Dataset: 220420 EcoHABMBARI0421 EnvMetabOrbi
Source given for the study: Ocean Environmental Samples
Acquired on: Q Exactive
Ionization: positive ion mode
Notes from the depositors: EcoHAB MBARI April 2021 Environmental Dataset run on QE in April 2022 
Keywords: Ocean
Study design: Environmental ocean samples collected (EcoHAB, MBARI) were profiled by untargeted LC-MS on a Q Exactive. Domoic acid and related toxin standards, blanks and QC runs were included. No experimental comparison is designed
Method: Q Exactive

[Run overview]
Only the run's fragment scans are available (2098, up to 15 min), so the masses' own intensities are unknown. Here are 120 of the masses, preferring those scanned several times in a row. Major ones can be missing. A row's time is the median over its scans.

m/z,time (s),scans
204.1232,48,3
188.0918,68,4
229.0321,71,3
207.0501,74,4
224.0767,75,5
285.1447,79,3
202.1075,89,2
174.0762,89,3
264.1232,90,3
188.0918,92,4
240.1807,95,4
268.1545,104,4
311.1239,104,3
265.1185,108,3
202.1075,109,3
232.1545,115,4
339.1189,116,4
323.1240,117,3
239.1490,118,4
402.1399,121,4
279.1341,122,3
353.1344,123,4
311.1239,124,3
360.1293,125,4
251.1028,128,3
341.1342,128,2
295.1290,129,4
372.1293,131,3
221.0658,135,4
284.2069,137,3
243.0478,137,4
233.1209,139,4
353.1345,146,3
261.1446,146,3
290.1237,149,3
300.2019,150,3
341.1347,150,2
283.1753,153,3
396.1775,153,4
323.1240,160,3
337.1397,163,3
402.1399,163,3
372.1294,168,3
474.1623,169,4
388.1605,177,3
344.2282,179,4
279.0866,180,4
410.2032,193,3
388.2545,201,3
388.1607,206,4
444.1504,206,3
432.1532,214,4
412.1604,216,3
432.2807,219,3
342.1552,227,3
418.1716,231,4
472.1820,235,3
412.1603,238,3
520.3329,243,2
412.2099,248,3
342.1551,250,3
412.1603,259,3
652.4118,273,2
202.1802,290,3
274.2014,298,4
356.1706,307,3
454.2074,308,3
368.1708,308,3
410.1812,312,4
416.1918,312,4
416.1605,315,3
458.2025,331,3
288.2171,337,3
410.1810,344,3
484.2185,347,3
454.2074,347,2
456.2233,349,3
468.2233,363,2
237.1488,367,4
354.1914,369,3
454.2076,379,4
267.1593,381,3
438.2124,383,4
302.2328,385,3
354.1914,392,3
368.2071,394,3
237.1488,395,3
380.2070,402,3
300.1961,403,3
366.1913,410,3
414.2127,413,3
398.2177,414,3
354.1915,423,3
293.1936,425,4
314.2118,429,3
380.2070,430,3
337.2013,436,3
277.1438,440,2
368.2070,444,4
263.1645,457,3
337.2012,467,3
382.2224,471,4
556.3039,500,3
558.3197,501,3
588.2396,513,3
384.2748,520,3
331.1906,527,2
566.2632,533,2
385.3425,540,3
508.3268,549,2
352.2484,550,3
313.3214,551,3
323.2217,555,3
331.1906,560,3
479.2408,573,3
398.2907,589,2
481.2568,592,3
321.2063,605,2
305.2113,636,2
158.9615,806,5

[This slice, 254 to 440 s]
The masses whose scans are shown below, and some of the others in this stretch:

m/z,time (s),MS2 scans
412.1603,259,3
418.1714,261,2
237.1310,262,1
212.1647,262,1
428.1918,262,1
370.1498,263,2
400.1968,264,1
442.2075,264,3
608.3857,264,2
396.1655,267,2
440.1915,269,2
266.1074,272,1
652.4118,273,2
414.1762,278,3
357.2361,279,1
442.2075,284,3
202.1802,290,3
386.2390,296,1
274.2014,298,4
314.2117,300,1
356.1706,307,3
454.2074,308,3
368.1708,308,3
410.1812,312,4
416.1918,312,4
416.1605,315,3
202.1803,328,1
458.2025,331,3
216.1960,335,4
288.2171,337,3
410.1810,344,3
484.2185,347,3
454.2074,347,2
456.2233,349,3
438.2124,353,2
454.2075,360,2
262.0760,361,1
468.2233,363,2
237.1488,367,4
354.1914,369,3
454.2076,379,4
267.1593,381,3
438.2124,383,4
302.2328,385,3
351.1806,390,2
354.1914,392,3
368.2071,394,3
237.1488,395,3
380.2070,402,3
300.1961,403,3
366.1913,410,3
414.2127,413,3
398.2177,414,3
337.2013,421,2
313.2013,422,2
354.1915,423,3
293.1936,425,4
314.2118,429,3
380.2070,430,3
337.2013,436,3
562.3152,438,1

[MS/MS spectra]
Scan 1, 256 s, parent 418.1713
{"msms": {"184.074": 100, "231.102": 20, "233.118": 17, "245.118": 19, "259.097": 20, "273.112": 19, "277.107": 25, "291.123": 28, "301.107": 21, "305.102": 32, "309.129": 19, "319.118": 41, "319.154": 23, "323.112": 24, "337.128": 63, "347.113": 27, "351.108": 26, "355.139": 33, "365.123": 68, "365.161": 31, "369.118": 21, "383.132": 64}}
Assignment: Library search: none. No confident formula.

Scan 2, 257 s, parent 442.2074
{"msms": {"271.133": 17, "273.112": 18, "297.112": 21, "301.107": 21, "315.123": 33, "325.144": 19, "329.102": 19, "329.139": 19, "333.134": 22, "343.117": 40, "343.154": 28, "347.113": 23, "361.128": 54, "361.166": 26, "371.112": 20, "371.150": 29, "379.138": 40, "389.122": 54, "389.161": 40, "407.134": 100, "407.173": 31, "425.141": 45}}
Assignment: Likely formula C21H28O9 ([M+NH4]+, ion C21H32NO9+). Estimated probability 0.92.
Peaks: m/z 379.138 C19H23O8+; m/z 371.150 C21H23O6+; m/z 361.166 C20H25O6+; m/z 361.128 C19H21O7+; m/z 347.113 C18H19O7+; m/z 343.154 C20H23O5+; m/z 343.117 C19H19O6+; m/z 333.134 C18H21O6+; m/z 329.139 C19H21O5+; m/z 329.102 C18H17O6+; m/z 325.144 C20H21O4+; m/z 315.123 C18H19O5+; m/z 297.112 C18H17O4+

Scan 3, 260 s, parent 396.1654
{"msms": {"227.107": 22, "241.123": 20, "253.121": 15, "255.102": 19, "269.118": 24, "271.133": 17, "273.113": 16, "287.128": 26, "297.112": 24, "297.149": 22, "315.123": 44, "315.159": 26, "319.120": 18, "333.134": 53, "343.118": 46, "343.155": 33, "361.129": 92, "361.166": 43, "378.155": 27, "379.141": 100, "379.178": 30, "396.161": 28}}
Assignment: Ion formula C19H26NO8+; adduct and structure open. Estimated probability 0.99.
Peaks: m/z 396.161 C19H26NO8+ (precursor); m/z 378.155 C19H24NO7+ (loss of H2O); m/z 361.129 C19H21O7+ (loss of H2O + NH3); m/z 343.118 C19H19O6+ (loss of 2 H2O + NH3); m/z 333.134 C18H21O6+ (loss of CH5NO2); m/z 315.123 C18H19O5+; m/z 297.112 C18H17O4+; m/z 287.128 C17H19O4+; m/z 273.113 C16H17O4+; m/z 271.133 C17H19O3+; m/z 269.118 C17H17O3+; m/z 255.102 C16H15O3+; m/z 241.123 C16H17O2+; m/z 227.107 C15H15O2+

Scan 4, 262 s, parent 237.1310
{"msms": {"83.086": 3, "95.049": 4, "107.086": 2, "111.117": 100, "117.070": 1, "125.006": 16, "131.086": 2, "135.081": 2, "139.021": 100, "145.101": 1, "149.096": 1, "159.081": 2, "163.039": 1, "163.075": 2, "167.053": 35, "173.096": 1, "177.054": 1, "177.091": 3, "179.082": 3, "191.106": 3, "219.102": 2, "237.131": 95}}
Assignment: Ion formula C14H21OS+; adduct and structure open. Estimated probability 1.00.
Peaks: m/z 237.131 C14H21OS+ (precursor); m/z 167.053 C9H11OS+ (loss of C5H10); m/z 139.021 C7H7OS+ (loss of C7H14); m/z 125.006 C6H5OS+; m/z 111.117 C8H15+; m/z 95.049 C6H7O+

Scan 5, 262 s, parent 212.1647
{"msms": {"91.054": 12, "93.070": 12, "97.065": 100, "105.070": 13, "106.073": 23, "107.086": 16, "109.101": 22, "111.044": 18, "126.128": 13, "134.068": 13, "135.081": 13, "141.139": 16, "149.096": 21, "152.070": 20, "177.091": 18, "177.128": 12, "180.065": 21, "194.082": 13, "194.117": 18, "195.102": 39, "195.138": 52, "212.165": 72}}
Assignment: Ion formula C12H22NO2+; adduct and structure open. Estimated probability 0.99.
Peaks: m/z 212.165 C12H22NO2+ (precursor); m/z 195.138 C12H19O2+ (loss of NH3); m/z 177.128 C12H17O+ (loss of H2O + NH3); m/z 149.096 C10H13O+; m/z 135.081 C9H11O+; m/z 126.128 C8H16N+ (loss of C4H6O2); m/z 111.044 C6H7O2+; m/z 109.101 C8H13+; m/z 107.086 C8H11+; m/z 105.070 C8H9+; m/z 97.065 C6H9O+; m/z 93.070 C7H9+; m/z 91.054 C7H7+
Candidates for C12H18O2 [M+NH4]+, with the chance of each: C=C(C)C1CC=C(C)C(OC(C)=O)C1: 10%; CC1CCC2(C)CCC(=O)CC2C1=O: 4%; something else: 86%

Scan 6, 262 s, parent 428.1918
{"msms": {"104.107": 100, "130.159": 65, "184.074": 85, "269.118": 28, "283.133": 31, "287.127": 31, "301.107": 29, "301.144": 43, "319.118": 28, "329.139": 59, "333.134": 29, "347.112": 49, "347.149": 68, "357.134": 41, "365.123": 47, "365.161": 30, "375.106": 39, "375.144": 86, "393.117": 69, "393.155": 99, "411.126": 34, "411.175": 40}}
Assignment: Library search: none. Formula candidates: C20H30NO9+, score 0.68. Assuming C20H30NO9+: fragment formulas: 393.155 C20H25O8+, 375.144 C20H23O7+, 365.161 C19H25O7+, 365.123 C18H21O8+, 357.134 C20H21O6+, 347.149 C19H23O6+, 347.112 C18H19O7+, 333.134 C18H21O6+, 329.139 C19H21O5+, 319.118 C17H19O6+, 301.144 C18H21O4+, 301.107 C17H17O5+, 287.127 C17H19O4+, 283.133 C18H19O3+, 269.118 C17H17O3+. Precursor loses H2O + NH3 to 393.155.

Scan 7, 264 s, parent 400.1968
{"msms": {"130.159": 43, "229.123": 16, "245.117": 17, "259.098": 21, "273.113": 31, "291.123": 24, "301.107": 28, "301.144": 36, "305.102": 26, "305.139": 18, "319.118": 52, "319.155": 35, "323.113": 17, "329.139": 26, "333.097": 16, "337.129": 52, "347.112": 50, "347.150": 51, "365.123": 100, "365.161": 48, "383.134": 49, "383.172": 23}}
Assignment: Ion formula C19H30NO8+; adduct and structure open. Estimated probability 0.99.
Peaks: m/z 365.161 C19H25O7+ (loss of H2O + NH3); m/z 347.150 C19H23O6+ (loss of 2 H2O + NH3); m/z 337.129 C17H21O7+; m/z 329.139 C19H21O5+; m/z 323.113 C16H19O7+; m/z 319.155 C18H23O5+; m/z 319.118 C17H19O6+; m/z 305.139 C17H21O5+; m/z 305.102 C16H17O6+; m/z 301.144 C18H21O4+; m/z 301.107 C17H17O5+; m/z 291.123 C16H19O5+; m/z 273.113 C16H17O4+

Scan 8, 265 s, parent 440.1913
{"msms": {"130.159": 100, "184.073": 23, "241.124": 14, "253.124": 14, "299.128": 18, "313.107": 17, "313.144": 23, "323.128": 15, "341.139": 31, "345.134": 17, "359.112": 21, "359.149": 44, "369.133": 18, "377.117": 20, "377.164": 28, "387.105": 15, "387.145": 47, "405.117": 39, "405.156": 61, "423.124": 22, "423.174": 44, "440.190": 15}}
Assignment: Ion formula C21H30NO9+; adduct and structure open. Estimated probability 0.99.
Peaks: m/z 440.190 C21H30NO9+ (precursor); m/z 405.156 C21H25O8+ (loss of H2O + NH3); m/z 387.145 C21H23O7+ (loss of 2 H2O + NH3); m/z 369.133 C21H21O6+; m/z 359.149 C20H23O6+; m/z 359.112 C19H19O7+; m/z 345.134 C19H21O6+; m/z 341.139 C20H21O5+; m/z 323.128 C20H19O4+; m/z 313.144 C19H21O4+; m/z 313.107 C18H17O5+; m/z 299.128 C18H19O4+; m/z 241.124 C16H17O2+

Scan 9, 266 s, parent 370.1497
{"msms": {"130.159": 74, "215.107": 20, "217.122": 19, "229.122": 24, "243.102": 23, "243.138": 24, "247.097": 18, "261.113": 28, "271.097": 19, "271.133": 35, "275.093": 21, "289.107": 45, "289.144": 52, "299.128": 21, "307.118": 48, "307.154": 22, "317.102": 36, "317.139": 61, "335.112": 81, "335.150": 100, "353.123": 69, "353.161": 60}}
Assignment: Likely formula C17H20O8 ([M+NH4]+, ion C17H24NO8+). Estimated probability 0.86.
Peaks: m/z 353.123 C17H21O8+ (loss of NH3); m/z 335.112 C17H19O7+ (loss of H2O + NH3); m/z 317.102 C17H17O6+ (loss of 2 H2O + NH3); m/z 307.118 C16H19O6+ (loss of CH5NO2); m/z 289.107 C16H17O5+; m/z 271.097 C16H15O4+; m/z 261.113 C15H17O4+; m/z 247.097 C14H15O4+; m/z 243.138 C16H19O2+; m/z 243.102 C15H15O3+; m/z 229.122 C15H17O2+; m/z 217.122 C14H17O2+; m/z 215.107 C14H15O2+

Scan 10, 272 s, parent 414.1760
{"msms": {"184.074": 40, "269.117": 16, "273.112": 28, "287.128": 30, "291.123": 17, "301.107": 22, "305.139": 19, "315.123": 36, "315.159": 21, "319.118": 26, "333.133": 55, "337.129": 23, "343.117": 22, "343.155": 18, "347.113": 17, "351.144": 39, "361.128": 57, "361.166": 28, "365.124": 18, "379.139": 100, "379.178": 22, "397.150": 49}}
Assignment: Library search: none. Formula candidates: C19H28NO9+, score 0.89. Top candidate: [M+NH4]+ of C19H24O9. Assuming C19H28NO9+: assigned product ions: 397.150 C19H25O9+, 379.139 C19H23O8+, 365.124 C18H21O8+, 361.128 C19H21O7+, 351.144 C18H23O7+, 347.113 C18H19O7+, 343.117 C19H19O6+, 337.129 C17H21O7+, 333.133 C18H21O6+, 319.118 C17H19O6+, 315.123 C18H19O5+, 305.139 C17H21O5+, 301.107 C17H17O5+, 291.123 C16H19O5+, 287.128 C17H19O4+, 273.112 C16H17O4+, 269.117 C17H17O3+. Precursor loses NH3 to 397.150, H2O + NH3 to 379.139.

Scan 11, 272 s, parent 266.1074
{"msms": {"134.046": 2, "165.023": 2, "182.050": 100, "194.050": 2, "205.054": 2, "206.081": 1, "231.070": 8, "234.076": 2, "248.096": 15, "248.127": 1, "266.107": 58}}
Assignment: Likely CSc1nc(NCC=C(C)CO)c2[nH]cnc2n1 (C11H15N5OS, [M+H]+). Estimated probability 0.80. Likely class: Imidazopyrimidines.
Peaks: m/z 266.107 C11H16N5OS+ (precursor); m/z 248.096 C11H14N5S+ (loss of H2O); m/z 231.070 C11H11N4S+ (loss of H2O + NH3); m/z 182.050 C6H8N5S+ from *Nc1nc(SC)nc2nc[nH]c12
Candidates for C11H15N5OS [M+H]+, with the chance of each: CSc1nc(NCC=C(C)CO)c2[nH]cnc2n1: 80%; something else: 20%

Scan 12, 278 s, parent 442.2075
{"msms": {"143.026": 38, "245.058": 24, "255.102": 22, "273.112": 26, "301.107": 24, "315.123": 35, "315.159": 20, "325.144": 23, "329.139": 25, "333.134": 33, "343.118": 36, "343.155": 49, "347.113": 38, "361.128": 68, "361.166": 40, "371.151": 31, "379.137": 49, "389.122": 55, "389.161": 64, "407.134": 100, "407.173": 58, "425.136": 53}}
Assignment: Likely formula C21H28O9 ([M+NH4]+, ion C21H32NO9+). Estimated probability 0.92.
Peaks: m/z 389.161 C21H25O7+ (loss of 2 H2O + NH3); m/z 361.166 C20H25O6+; m/z 361.128 C19H21O7+; m/z 347.113 C18H19O7+; m/z 343.155 C20H23O5+; m/z 343.118 C19H19O6+; m/z 333.134 C18H21O6+; m/z 329.139 C19H21O5+; m/z 325.144 C20H21O4+; m/z 315.159 C19H23O4+; m/z 315.123 C18H19O5+

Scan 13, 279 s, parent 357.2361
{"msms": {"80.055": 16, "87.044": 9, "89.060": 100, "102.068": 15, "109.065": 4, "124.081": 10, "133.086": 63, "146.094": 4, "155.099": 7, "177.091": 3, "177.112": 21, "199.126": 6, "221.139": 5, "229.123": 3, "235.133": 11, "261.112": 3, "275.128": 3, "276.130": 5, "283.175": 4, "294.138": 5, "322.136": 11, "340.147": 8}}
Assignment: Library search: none. No confident formula. Low-mass fragments fit 133.086 C6H13O3+, 89.060 C4H9O2+, 87.044 C4H7O2+. Possible markers: 133.086 (polyethylene glycol unit), 89.060 (polyethylene glycol unit).

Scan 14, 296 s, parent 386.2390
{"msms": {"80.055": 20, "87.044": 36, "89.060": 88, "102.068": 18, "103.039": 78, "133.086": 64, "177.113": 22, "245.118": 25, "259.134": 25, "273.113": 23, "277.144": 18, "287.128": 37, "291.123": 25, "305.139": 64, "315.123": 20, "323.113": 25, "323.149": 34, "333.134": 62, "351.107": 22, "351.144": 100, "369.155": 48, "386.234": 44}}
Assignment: Likely formula C16H32O9 ([M+NH4]+, ion C16H36NO9+). Some main peaks are unassigned, so the spectrum may be mixed.

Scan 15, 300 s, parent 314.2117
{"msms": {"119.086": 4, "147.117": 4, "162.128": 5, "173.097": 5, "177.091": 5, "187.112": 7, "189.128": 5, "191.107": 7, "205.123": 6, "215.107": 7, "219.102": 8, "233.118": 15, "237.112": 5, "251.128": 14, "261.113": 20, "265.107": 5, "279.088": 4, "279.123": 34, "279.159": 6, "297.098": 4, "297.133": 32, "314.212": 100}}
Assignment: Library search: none. No confident formula. Low-mass fragments fit 162.128 C11H16N+, 147.117 C11H15+, 119.086 C9H11+.

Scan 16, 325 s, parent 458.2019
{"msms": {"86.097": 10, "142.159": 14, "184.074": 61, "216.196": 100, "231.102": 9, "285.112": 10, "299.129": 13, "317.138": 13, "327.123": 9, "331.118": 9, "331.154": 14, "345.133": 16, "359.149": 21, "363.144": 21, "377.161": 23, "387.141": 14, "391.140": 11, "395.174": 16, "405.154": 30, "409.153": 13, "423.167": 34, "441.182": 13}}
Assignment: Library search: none. No confident formula. Low-mass fragments fit 142.159 C9H20N+, 86.097 C5H12N+.

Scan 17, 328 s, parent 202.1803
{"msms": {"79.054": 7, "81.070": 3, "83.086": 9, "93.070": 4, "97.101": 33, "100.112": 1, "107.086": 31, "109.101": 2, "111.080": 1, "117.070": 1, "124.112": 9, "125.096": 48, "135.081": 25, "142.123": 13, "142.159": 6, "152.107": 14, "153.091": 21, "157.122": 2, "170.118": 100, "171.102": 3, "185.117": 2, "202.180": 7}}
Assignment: Ion formula C11H24NO2+; adduct and structure open. Some main peaks are unassigned, so the spectrum may be mixed.

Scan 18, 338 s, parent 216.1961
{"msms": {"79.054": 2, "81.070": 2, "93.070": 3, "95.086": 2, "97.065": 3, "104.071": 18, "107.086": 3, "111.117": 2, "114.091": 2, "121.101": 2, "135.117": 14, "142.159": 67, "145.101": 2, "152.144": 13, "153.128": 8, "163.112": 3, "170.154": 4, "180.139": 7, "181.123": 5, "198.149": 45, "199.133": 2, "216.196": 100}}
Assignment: Likely formula C12H25NO2 ([M+H]+, ion C12H26NO2+). Estimated probability 0.89. Likely class: Carboxylic acids and derivatives. A better scan would help confirm this.
Peaks: m/z 216.196 C12H26NO2+ (precursor); m/z 170.154 C10H20NO+ (loss of C2H6O); m/z 153.128 C10H17O+; m/z 152.144 C10H18N+; m/z 142.159 C9H20N+ (loss of C3H6O2); m/z 135.117 C10H15+; m/z 107.086 C8H11+; m/z 104.071 C4H10NO2+; m/z 97.065 C6H9O+; m/z 93.070 C7H9+

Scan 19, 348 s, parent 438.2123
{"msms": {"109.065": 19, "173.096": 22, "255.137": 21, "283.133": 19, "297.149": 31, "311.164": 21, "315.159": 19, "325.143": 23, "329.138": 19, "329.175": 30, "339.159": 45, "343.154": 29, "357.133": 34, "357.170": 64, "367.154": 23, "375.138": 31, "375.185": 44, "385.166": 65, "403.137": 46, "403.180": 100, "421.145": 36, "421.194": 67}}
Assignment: Likely formula C22H28O8 ([M+NH4]+, ion C22H32NO8+). Estimated probability 0.94.
Peaks: m/z 385.166 C22H25O6+ (loss of 2 H2O + NH3); m/z 367.154 C22H23O5+; m/z 357.170 C21H25O5+; m/z 357.133 C20H21O6+; m/z 343.154 C20H23O5+; m/z 339.159 C21H23O4+; m/z 329.175 C20H25O4+; m/z 329.138 C19H21O5+; m/z 325.143 C20H21O4+; m/z 315.159 C19H23O4+; m/z 311.164 C20H23O3+; m/z 297.149 C19H21O3+; m/z 173.096 C12H13O+; m/z 109.065 C7H9O+

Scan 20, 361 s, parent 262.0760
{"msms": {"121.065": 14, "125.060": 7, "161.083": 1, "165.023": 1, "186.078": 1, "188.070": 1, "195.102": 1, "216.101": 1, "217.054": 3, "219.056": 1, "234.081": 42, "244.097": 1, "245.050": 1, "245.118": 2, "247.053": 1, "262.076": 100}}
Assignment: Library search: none. Formula candidates: C12H18Cl2NO+, score 0.21. Precursor loses CO to 234.081. Low-mass fragments fit 125.060 C7H9O2+, 121.065 C8H9O+.

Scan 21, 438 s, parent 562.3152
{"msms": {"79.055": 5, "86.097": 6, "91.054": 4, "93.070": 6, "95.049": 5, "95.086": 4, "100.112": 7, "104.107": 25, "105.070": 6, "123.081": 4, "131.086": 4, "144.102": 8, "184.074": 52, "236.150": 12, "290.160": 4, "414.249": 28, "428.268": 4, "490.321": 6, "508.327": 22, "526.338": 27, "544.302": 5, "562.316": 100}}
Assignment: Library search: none. No confident formula. Precursor loses HCl to 526.338. Low-mass fragments fit 144.102 C7H14NO2+, 131.086 C10H11+, 123.081 C8H11O+, 105.070 C8H9+, 104.107 C5H14NO+, 100.112 C6H14N+, 95.086 C7H11+, 95.049 C6H7O+, 93.070 C7H9+, 91.054 C7H7+, 86.097 C5H12N+, 79.055 C6H7+. Possible markers: 104.107 (choline).

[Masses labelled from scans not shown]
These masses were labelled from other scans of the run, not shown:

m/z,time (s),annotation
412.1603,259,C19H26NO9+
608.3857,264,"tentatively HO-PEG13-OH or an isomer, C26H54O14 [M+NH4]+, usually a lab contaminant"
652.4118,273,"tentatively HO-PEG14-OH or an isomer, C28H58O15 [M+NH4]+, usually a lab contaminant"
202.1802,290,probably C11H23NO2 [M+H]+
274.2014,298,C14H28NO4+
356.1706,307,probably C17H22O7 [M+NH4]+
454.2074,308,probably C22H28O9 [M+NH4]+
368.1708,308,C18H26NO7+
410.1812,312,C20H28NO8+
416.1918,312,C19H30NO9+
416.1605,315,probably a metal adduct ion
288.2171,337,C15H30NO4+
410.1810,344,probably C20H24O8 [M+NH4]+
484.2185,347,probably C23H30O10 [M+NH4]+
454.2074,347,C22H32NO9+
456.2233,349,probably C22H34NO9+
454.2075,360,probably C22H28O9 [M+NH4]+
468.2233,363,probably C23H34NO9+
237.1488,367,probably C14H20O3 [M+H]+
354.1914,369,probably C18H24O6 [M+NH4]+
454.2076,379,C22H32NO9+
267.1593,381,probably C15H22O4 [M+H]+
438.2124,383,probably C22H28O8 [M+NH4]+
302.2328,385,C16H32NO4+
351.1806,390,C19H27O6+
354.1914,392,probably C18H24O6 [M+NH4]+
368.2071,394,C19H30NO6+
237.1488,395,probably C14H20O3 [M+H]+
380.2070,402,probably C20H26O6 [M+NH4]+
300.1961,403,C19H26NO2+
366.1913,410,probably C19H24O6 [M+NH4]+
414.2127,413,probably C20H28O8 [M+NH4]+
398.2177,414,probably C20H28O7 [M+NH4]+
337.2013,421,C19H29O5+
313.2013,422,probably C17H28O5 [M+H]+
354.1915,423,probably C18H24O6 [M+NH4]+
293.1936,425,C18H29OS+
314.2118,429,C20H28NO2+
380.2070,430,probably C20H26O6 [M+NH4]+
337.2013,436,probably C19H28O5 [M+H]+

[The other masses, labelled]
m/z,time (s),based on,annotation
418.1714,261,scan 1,no label
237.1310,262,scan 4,C14H21OS+
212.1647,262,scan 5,C12H22NO2+
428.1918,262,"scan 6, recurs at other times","no label (perhaps background, or a peak's tail)"
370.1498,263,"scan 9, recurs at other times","probably C17H20O8 [M+NH4]+ (perhaps background, or a peak's tail)"
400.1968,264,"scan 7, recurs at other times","C19H30NO8+ (perhaps background, or a peak's tail)"
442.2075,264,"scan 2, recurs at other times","probably C21H28O9 [M+NH4]+ (perhaps background, or a peak's tail)"
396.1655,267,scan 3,C19H26NO8+
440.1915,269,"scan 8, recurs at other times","C21H30NO9+ (perhaps background, or a peak's tail)"
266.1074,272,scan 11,"likely CSc1nc(NCC=C(C)CO)c2[nH]cnc2n1, C11H15N5OS [M+H]+"
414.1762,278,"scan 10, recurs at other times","no label (perhaps background, or a peak's tail)"
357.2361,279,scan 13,no label
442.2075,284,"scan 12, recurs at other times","probably C21H28O9 [M+NH4]+ (perhaps background, or a peak's tail)"
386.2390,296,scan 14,probably C16H32O9 [M+NH4]+ (the spectrum may be mixed)
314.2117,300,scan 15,no label
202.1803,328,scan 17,probably C11H24NO2+ (the spectrum may be mixed)
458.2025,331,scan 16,no label
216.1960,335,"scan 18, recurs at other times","probably C12H25NO2 [M+H]+ (perhaps background, or a peak's tail)"
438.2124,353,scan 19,probably C22H28O8 [M+NH4]+
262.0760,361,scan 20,no label
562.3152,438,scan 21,no label